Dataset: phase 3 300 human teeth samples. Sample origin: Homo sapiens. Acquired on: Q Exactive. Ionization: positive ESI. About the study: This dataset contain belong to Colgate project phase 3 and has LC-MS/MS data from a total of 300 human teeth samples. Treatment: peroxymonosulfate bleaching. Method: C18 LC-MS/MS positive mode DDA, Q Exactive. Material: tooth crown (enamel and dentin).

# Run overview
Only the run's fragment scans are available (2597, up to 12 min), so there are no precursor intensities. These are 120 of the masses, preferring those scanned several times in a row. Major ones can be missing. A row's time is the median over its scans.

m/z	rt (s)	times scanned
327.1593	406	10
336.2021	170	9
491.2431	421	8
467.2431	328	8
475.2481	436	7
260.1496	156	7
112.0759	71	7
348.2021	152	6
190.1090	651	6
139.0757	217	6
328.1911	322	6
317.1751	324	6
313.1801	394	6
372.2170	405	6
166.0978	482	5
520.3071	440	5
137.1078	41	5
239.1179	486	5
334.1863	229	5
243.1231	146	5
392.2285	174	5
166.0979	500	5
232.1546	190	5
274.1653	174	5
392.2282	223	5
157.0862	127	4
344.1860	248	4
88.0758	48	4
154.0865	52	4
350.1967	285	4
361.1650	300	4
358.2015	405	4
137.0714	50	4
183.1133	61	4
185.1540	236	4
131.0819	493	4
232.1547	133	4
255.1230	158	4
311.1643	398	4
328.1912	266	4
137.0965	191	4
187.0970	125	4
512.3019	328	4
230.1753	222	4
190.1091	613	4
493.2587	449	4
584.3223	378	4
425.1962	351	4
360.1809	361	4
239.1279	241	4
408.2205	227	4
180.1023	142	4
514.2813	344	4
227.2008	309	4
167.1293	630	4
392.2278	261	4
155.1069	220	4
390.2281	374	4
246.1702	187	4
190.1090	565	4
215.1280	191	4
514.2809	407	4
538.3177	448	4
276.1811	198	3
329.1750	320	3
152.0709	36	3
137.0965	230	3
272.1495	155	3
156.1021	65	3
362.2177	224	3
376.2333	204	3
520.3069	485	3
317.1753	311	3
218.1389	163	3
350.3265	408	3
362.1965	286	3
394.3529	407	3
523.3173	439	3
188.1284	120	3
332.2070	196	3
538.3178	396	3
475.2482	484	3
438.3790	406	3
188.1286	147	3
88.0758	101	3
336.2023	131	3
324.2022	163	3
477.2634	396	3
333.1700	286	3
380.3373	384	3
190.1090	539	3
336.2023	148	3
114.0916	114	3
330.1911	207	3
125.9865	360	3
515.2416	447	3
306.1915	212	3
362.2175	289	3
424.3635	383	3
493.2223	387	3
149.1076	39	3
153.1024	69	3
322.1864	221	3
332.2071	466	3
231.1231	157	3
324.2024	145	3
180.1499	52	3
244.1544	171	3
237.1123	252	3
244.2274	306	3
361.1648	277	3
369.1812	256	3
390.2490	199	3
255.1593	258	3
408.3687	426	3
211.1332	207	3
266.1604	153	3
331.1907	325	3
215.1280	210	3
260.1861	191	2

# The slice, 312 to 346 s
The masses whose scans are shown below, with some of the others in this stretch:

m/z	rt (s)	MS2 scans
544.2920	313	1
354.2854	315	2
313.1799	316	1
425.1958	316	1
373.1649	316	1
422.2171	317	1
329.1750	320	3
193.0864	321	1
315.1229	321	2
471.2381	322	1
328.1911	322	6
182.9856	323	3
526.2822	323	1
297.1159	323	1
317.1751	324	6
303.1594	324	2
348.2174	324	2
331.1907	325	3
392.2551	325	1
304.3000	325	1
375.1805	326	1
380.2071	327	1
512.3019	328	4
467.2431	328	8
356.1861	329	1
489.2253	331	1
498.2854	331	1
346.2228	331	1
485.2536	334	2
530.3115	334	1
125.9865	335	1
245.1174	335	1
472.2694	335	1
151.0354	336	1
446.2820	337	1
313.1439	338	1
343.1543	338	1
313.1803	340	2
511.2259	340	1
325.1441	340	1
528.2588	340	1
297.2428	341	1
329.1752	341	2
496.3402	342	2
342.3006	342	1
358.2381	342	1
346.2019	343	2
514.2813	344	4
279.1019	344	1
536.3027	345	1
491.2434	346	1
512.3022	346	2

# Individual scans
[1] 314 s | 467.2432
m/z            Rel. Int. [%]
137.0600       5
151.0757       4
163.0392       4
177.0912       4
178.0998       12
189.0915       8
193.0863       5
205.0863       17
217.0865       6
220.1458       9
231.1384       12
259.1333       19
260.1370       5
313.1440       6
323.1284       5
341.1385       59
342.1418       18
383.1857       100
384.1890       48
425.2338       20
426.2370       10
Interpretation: C28H35O6+; most likely C28H34O6 as [M+H]+. No structure assigned.
Annotated peaks:
- 137.0600 = C8H9O2+
- 151.0757 = C9H11O2+
- 163.0392 = C9H7O3+
- 177.0912 = C11H13O2+
- 178.0998 = C11H14O2+•
- 189.0915 = C12H13O2+
- 193.0863 = C11H13O3+
- 205.0863 = C12H13O3+
- 217.0865 = C13H13O3+
- 231.1384 = C15H19O2+
- 259.1333 = C16H19O3+
- 313.1440 = C19H21O4+
- 323.1284 = C20H19O4+
- 341.1385 = C20H21O5+
- 383.1857 = C23H27O5+ (C5H8O lost)
- 425.2338 = C26H33O5+ (C2H2O lost)

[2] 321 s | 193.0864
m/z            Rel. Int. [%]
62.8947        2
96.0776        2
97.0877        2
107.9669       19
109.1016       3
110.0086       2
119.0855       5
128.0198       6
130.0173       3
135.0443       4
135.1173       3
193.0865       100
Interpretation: Losses from the precursor: C2H2O3 to 119.0855. Low-mass fragments fit 119.0855 C9H11+.

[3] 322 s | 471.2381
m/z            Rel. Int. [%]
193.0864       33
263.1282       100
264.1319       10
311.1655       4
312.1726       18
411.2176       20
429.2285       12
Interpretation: Ion formula probably C27H35O7+.
Annotated peaks:
- 193.0864 = C11H13O3+
- 263.1282 = C15H19O4+
- 311.1655 = C20H23O3+
- 312.1726 = C20H24O3+•
- 411.2176 = C25H31O5+ (C2H4O2 lost)
- 429.2285 = C25H33O6+ (C2H2O lost)

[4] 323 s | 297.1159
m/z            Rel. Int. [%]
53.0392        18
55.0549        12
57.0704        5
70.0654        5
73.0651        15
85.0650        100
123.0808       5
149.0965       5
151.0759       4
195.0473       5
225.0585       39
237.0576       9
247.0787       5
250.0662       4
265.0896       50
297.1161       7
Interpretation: Ion formula probably C15H21O4S+.
Annotated peaks:
- 53.0392 = C4H5+
- 55.0549 = C4H7+
- 57.0704 = C4H9+
- 73.0651 = C4H9O+
- 85.0650 = C5H9O+
- 149.0965 = C10H13O+
- 151.0759 = C9H11O2+
- 195.0473 = C10H11O2S+
- 225.0585 = C11H13O3S+ (C4H8O lost)
- 237.0576 = C12H13O3S+ (C3H8O lost)
- 247.0787 = C14H15O2S+
- 265.0896 = C14H17O3S+ (CH4O lost)
- 297.1161 = C15H21O4S+ (precursor)

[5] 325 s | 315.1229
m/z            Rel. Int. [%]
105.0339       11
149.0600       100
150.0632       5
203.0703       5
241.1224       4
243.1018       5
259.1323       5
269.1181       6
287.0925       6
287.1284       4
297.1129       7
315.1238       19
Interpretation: C18H19O5+; most likely C18H18O5 as [M+H]+. No structure assigned. A better scan would help confirm this.
Annotated peaks:
- 105.0339 = C7H5O+
- 149.0600 = C9H9O2+
- 203.0703 = C12H11O3+
- 241.1224 = C16H17O2+ (C2H2O3 lost)
- 243.1018 = C15H15O3+ (C3H4O2 lost)
- 269.1181 = C17H17O3+ (CH2O2 lost)
- 287.0925 = C16H15O5+ (C2H4 lost)
- 287.1284 = C17H19O4+ (CO lost)
- 297.1129 = C18H17O4+ (H2O lost)
- 315.1238 = C18H19O5+ (precursor)
Structure candidates for C18H18O5 [M+H]+, most likely first:
- 40% Diethylene glycol dibenzoate, O=C(OCCOCCOC(=O)c1ccccc1)c1ccccc1
- 60% none of these

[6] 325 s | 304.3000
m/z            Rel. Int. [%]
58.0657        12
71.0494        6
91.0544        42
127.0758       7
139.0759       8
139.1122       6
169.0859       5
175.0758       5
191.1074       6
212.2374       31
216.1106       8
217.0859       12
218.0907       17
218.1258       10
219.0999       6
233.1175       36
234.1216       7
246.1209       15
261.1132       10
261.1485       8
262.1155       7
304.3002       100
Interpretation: Tentatively Benzododecinium, CCCCCCCCCCCC[N+](C)(C)Cc1ccccc1 or a related isomer (C21H38N, [M]+).

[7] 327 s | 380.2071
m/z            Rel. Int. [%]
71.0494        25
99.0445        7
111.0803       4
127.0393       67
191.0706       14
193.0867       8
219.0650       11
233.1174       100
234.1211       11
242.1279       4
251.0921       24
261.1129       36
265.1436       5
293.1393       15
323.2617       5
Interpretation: C20H30NO6+; most likely C20H26O6 as [M+NH4]+. No structure assigned.
Annotated peaks:
- 71.0494 = C4H7O+
- 99.0445 = C5H7O2+
- 111.0803 = C7H11O+
- 127.0393 = C6H7O3+
- 191.0706 = C11H11O3+
- 193.0867 = C11H13O3+
- 219.0650 = C12H11O4+
- 233.1174 = C14H17O3+
- 251.0921 = C13H15O5+
- 261.1129 = C15H17O4+
- 265.1436 = C15H21O4+
- 293.1393 = C16H21O5+ (C4H9NO lost)

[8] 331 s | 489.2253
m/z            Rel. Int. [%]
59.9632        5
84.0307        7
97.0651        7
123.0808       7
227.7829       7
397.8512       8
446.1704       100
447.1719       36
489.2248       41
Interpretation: This mass peaks at the same time as that of scan 1, and the two masses fit one molecule, C28H34O6, as [M+H]+ there and [M+Na]+ here. The ion is then C28H34NaO6+.
Annotated peaks:
- 97.0651 = C6H9O+
- 446.1704 = C25H27NaO6+•
- 489.2248 = C28H34NaO6+ (precursor)

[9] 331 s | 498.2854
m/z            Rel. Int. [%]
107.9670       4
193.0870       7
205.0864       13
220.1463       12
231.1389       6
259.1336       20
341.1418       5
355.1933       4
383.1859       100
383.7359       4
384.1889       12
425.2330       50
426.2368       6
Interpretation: Ion formula probably C29H40NO6+.
Annotated peaks:
- 193.0870 = C11H13O3+
- 205.0864 = C12H13O3+
- 220.1463 = C14H20O2+•
- 231.1389 = C15H19O2+
- 259.1336 = C16H19O3+
- 383.1859 = C23H27O5+
- 425.2330 = C26H33O5+ (C3H7NO lost)

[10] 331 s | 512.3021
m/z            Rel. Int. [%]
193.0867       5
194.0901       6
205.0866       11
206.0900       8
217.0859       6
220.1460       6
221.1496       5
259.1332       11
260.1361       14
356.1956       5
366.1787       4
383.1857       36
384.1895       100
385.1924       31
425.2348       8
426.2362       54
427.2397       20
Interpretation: Ion formula probably C30H42NO6+. This ion alone may not settle the call.

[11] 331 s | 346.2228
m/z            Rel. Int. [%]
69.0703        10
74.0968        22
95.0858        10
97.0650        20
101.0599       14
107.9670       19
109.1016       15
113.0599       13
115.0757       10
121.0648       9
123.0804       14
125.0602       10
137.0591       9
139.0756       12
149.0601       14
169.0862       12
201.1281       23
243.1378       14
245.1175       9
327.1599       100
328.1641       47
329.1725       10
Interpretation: Ion formula probably C17H32NO6+. This ion alone may not settle the call.
Annotated peaks:
- 69.0703 = C5H9+
- 74.0968 = C4H12N+
- 95.0858 = C7H11+
- 97.0650 = C6H9O+
- 101.0599 = C5H9O2+
- 109.1016 = C8H13+
- 113.0599 = C6H9O2+
- 115.0757 = C6H11O2+
- 121.0648 = C8H9O+
- 125.0602 = C7H9O2+
- 137.0591 = C8H9O2+
- 139.0756 = C8H11O2+
- 149.0601 = C9H9O2+
- 169.0862 = C9H13O3+
- 201.1281 = C14H17O+
- 243.1378 = C16H19O2+

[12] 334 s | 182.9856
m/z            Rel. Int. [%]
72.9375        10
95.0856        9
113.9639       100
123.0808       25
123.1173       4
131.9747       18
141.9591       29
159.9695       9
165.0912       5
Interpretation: Likely inorganic or metal-containing ion.

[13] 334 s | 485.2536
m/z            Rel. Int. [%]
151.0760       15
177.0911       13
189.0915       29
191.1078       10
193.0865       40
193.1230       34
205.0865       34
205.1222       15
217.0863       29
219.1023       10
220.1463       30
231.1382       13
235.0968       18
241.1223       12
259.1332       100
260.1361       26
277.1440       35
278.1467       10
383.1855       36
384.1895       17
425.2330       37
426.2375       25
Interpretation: C28H37O7+; most likely C28H36O7 as [M+H]+. No structure assigned.
Annotated peaks:
- 151.0760 = C9H11O2+
- 177.0911 = C11H13O2+
- 189.0915 = C12H13O2+
- 191.1078 = C12H15O2+
- 193.0865 = C11H13O3+
- 193.1230 = C12H17O2+
- 205.0865 = C12H13O3+
- 205.1222 = C13H17O2+
- 217.0863 = C13H13O3+
- 219.1023 = C13H15O3+
- 220.1463 = C14H20O2+•
- 231.1382 = C15H19O2+
- 235.0968 = C13H15O4+
- 241.1223 = C16H17O2+
- 259.1332 = C16H19O3+
- 277.1440 = C16H21O4+
- 383.1855 = C23H27O5+
- 425.2330 = C26H33O5+ (C2H4O2 lost)
Structure candidates for C28H36O7 [M+H]+, most likely first:
- 39% CCCc1c(OCCCOc2ccc(C(C)=O)c(OC)c2CCC)ccc2c1OC(C(=O)O)CC2
- 61% none of these

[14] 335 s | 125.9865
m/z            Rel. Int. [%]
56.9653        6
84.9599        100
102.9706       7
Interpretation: Probably not a sample metabolite as such: calcium adduct ion, CaC3H4NO2+.

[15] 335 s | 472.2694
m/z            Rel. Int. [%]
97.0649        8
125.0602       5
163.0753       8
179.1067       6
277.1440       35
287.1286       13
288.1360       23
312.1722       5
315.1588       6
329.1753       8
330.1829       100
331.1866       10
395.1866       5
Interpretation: Ion formula probably C27H38NO6+.
Annotated peaks:
- 97.0649 = C6H9O+
- 125.0602 = C7H9O2+
- 163.0753 = C10H11O2+
- 179.1067 = C11H15O2+
- 277.1440 = C16H21O4+
- 287.1286 = C17H19O4+
- 288.1360 = C17H20O4+•
- 315.1588 = C19H23O4+
- 329.1753 = C20H25O4+
- 330.1829 = C20H26O4+•
- 395.1866 = C24H27O5+

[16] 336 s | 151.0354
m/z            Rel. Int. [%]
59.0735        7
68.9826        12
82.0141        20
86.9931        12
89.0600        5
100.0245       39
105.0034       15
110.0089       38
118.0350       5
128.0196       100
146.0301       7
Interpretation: Probably not a sample metabolite as such: magnesium adduct ion, MgC5H7N2O2+.

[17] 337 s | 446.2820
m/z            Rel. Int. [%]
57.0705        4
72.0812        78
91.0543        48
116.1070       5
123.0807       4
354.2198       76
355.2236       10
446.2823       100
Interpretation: [M]+ of C27H41ClNO2; best candidate, uncertain: Strepthonium A, CC(C)(C)CC(C)(C)c1ccc(OCCOCC[N+](C)(C)Cc2ccccc2)c(Cl)c1. Likely class: Benzene and substituted derivatives.
Annotated peaks:
- 57.0705 = C4H9+
- 72.0812 = C4H10N+
- 91.0543 = C7H7+
- 116.1070 = C6H14NO+
- 354.2198 = C20H33ClNO2+ (C7H8 lost)
- 446.2823 = C27H41ClNO2+ (precursor)
Structure candidates for C27H41ClNO2 [M]+, most likely first:
- 57% Strepthonium A, CC(C)(C)CC(C)(C)c1ccc(OCCOCC[N+](C)(C)Cc2ccccc2)c(Cl)c1
- 43% none of these

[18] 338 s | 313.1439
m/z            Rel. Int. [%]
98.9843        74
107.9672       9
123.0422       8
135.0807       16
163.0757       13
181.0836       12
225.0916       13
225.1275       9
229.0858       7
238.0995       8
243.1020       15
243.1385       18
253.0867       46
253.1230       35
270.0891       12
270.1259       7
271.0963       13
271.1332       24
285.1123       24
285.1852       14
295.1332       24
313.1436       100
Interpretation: The ion is C19H21O4+.
Annotated peaks:
- 135.0807 = C9H11O+
- 163.0757 = C10H11O2+
- 225.0916 = C15H13O2+ (C4H8O2 lost)
- 225.1275 = C16H17O+ (C3H4O3 lost)
- 229.0858 = C14H13O3+ (C5H8O lost)
- 238.0995 = C16H14O2+•
- 243.1020 = C15H15O3+ (C4H6O lost)
- 243.1385 = C16H19O2+ (C3H2O2 lost)
- 253.0867 = C16H13O3+ (C3H8O lost)
- 253.1230 = C17H17O2+ (C2H4O2 lost)
- 270.0891 = C16H14O4+•
- 270.1259 = C17H18O3+•
- 271.0963 = C16H15O4+ (C3H6 lost)
- 271.1332 = C17H19O3+ (C2H2O lost)
- 285.1123 = C17H17O4+ (C2H4 lost)
- 295.1332 = C19H19O3+ (H2O lost)
- 313.1436 = C19H21O4+ (precursor)

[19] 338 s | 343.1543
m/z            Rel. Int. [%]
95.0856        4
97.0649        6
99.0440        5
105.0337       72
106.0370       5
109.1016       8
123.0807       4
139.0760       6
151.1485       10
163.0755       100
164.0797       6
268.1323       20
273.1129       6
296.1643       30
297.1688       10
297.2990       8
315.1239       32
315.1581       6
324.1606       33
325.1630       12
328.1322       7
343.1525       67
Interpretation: Losses from the precursor: C2H4 to 315.1239. Low-mass fragments fit 139.0760 C8H11O2+, 109.1016 C8H13+, 97.0649 C6H9O+.

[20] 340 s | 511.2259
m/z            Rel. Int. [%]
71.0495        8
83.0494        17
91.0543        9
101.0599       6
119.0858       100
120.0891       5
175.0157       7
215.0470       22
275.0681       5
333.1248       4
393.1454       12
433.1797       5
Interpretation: Ion formula probably C29H36O6P+.
Annotated peaks:
- 71.0495 = C4H7O+
- 83.0494 = C5H7O+
- 91.0543 = C7H7+
- 101.0599 = C5H9O2+
- 119.0858 = C9H11+
- 175.0157 = C6H8O4P+
- 215.0470 = C9H12O4P+
- 275.0681 = C11H16O6P+
- 333.1248 = C18H22O4P+
- 393.1454 = C20H26O6P+
- 433.1797 = C23H30O6P+ (C6H6 lost)
Structure candidates for C29H35O6P [M+H]+, most likely first:
- 10% CC(C)(c1ccccc1)c1ccc(OP2(=O)OCC(CO)(CO)CO2)c(C(C)(C)c2ccccc2)c1 (in silico)
- 90% none of these

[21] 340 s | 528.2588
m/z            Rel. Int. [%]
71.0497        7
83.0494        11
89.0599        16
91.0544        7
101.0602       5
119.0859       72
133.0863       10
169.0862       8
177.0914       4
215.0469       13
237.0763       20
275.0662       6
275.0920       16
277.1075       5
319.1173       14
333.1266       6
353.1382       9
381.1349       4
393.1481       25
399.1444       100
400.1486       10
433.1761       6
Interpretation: C29H38NO8+; most likely C29H34O8 as [M+NH4]+. No structure assigned. A better scan would help confirm this.
Annotated peaks:
- 71.0497 = C4H7O+
- 83.0494 = C5H7O+
- 91.0544 = C7H7+
- 101.0602 = C5H9O2+
- 119.0859 = C9H11+
- 169.0862 = C9H13O3+
- 177.0914 = C11H13O2+
- 237.0763 = C12H13O5+
- 275.0920 = C15H15O5+
- 277.1075 = C15H17O5+
- 319.1173 = C17H19O6+
- 353.1382 = C21H21O5+
- 381.1349 = C22H21O6+
- 399.1444 = C22H23O7+

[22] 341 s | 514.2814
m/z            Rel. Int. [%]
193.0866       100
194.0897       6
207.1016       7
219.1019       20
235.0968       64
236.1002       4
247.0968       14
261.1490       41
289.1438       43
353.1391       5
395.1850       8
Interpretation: Ion formula probably C29H40NO7+.
Annotated peaks:
- 193.0866 = C11H13O3+
- 207.1016 = C12H15O3+
- 219.1019 = C13H15O3+
- 235.0968 = C13H15O4+
- 247.0968 = C14H15O4+
- 261.1490 = C16H21O3+
- 289.1438 = C17H21O4+
- 353.1391 = C21H21O5+
- 395.1850 = C24H27O5+

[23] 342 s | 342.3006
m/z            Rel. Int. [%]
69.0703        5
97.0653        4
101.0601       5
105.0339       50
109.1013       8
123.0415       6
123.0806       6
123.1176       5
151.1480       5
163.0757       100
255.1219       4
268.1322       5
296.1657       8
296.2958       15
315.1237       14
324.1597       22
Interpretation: C20H40NO3+; most likely C20H39NO3 as [M+H]+. No structure assigned.

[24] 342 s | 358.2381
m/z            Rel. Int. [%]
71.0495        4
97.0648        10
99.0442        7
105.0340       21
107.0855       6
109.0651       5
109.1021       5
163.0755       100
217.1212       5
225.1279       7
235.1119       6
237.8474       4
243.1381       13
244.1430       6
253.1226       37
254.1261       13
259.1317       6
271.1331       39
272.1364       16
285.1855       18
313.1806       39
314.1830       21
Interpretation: Ion formula probably C22H32NO3+.
Annotated peaks:
- 71.0495 = C4H7O+
- 97.0648 = C6H9O+
- 99.0442 = C5H7O2+
- 105.0340 = C7H5O+
- 107.0855 = C8H11+
- 109.0651 = C7H9O+
- 109.1021 = C8H13+
- 163.0755 = C10H11O2+
- 225.1279 = C16H17O+
- 243.1381 = C16H19O2+
- 271.1331 = C17H19O3+ (C5H13N lost)
- 285.1855 = C19H25O2+ (C3H7NO lost)
- 313.1806 = C20H25O3+ (C2H7N lost)

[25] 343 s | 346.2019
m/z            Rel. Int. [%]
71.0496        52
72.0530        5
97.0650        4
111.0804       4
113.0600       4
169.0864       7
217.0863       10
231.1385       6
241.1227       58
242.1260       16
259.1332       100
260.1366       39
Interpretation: Ion formula probably C20H28NO4+.
Annotated peaks:
- 71.0496 = C4H7O+
- 97.0650 = C6H9O+
- 111.0804 = C7H11O+
- 113.0600 = C6H9O2+
- 169.0864 = C9H13O3+
- 217.0863 = C13H13O3+
- 231.1385 = C15H19O2+
- 241.1227 = C16H17O2+
- 259.1332 = C16H19O3+ (C4H9NO lost)
Structure candidates for C20H24O4 [M+NH4]+, most likely first:
- 7% (4-butanoyloxy-2,3-dimethylnaphthalen-1-yl) butanoate, CCCC(=O)Oc1c(C)c(C)c(OC(=O)CCC)c2ccccc12
- 6% Cc1c(C)c(OC(=O)C(C)C)c2ccccc2c1OC(=O)C(C)C
- 3% CCc1cc(OC(=O)C(C)C)c2ccccc2c1OC(=O)C(C)C
- 84% none of these

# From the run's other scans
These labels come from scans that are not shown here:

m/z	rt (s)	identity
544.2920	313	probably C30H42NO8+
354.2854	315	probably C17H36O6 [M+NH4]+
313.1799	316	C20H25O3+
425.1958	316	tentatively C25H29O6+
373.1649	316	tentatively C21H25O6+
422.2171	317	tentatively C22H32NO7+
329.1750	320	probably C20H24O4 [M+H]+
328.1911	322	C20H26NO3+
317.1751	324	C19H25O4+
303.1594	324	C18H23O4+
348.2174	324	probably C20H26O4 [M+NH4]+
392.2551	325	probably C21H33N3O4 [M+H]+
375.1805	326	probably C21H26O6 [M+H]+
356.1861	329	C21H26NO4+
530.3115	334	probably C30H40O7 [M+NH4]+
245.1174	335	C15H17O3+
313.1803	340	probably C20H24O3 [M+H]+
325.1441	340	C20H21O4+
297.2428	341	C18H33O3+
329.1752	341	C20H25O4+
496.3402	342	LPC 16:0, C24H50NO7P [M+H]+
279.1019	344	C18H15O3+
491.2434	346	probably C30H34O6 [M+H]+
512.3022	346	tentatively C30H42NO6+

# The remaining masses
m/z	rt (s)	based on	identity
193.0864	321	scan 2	unlabelled
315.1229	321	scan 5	probably C18H18O5 [M+H]+
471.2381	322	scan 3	tentatively C27H35O7+
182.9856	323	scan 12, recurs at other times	probably an inorganic or metal-containing ion (perhaps background, or a peak's tail)
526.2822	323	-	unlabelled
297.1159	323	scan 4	tentatively C15H21O4S+
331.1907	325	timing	probably [M+H]+ of the molecule that gives 348.2174 (C20H26O4)
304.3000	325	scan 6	tentatively Benzododecinium or an isomer, C21H38N [M]+, usually a lab contaminant
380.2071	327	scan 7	probably C20H26O6 [M+NH4]+
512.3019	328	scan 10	tentatively C30H42NO6+
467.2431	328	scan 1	probably C28H34O6 [M+H]+
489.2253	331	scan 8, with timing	probably [M+Na]+ of the molecule that gives 467.2431 (C28H34O6)
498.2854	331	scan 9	tentatively C29H40NO6+
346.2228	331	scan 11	tentatively C17H32NO6+
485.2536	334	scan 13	probably C28H36O7 [M+H]+
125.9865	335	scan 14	probably a calcium adduct ion
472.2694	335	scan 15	tentatively C27H38NO6+
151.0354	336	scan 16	probably a magnesium adduct ion
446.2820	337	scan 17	tentatively Strepthonium A, C27H41ClNO2 [M]+
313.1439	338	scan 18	C19H21O4+
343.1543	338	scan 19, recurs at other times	unlabelled (perhaps background, or a peak's tail)
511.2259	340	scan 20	tentatively C29H36O6P+
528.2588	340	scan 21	probably C29H34O8 [M+NH4]+
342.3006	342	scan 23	probably C20H39NO3 [M+H]+
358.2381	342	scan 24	tentatively C22H32NO3+
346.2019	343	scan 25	tentatively C20H28NO4+
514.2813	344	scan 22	tentatively C29H40NO7+
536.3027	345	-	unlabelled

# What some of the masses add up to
- At 324 s, 2 masses probably come from one molecule, C20H26O4: 348.2174 [M+NH4]+ and 331.1907 [M+H]+.
- At 328 s, 2 masses probably come from one molecule, C28H34O6: 467.2431 [M+H]+ and 489.2253 [M+Na]+.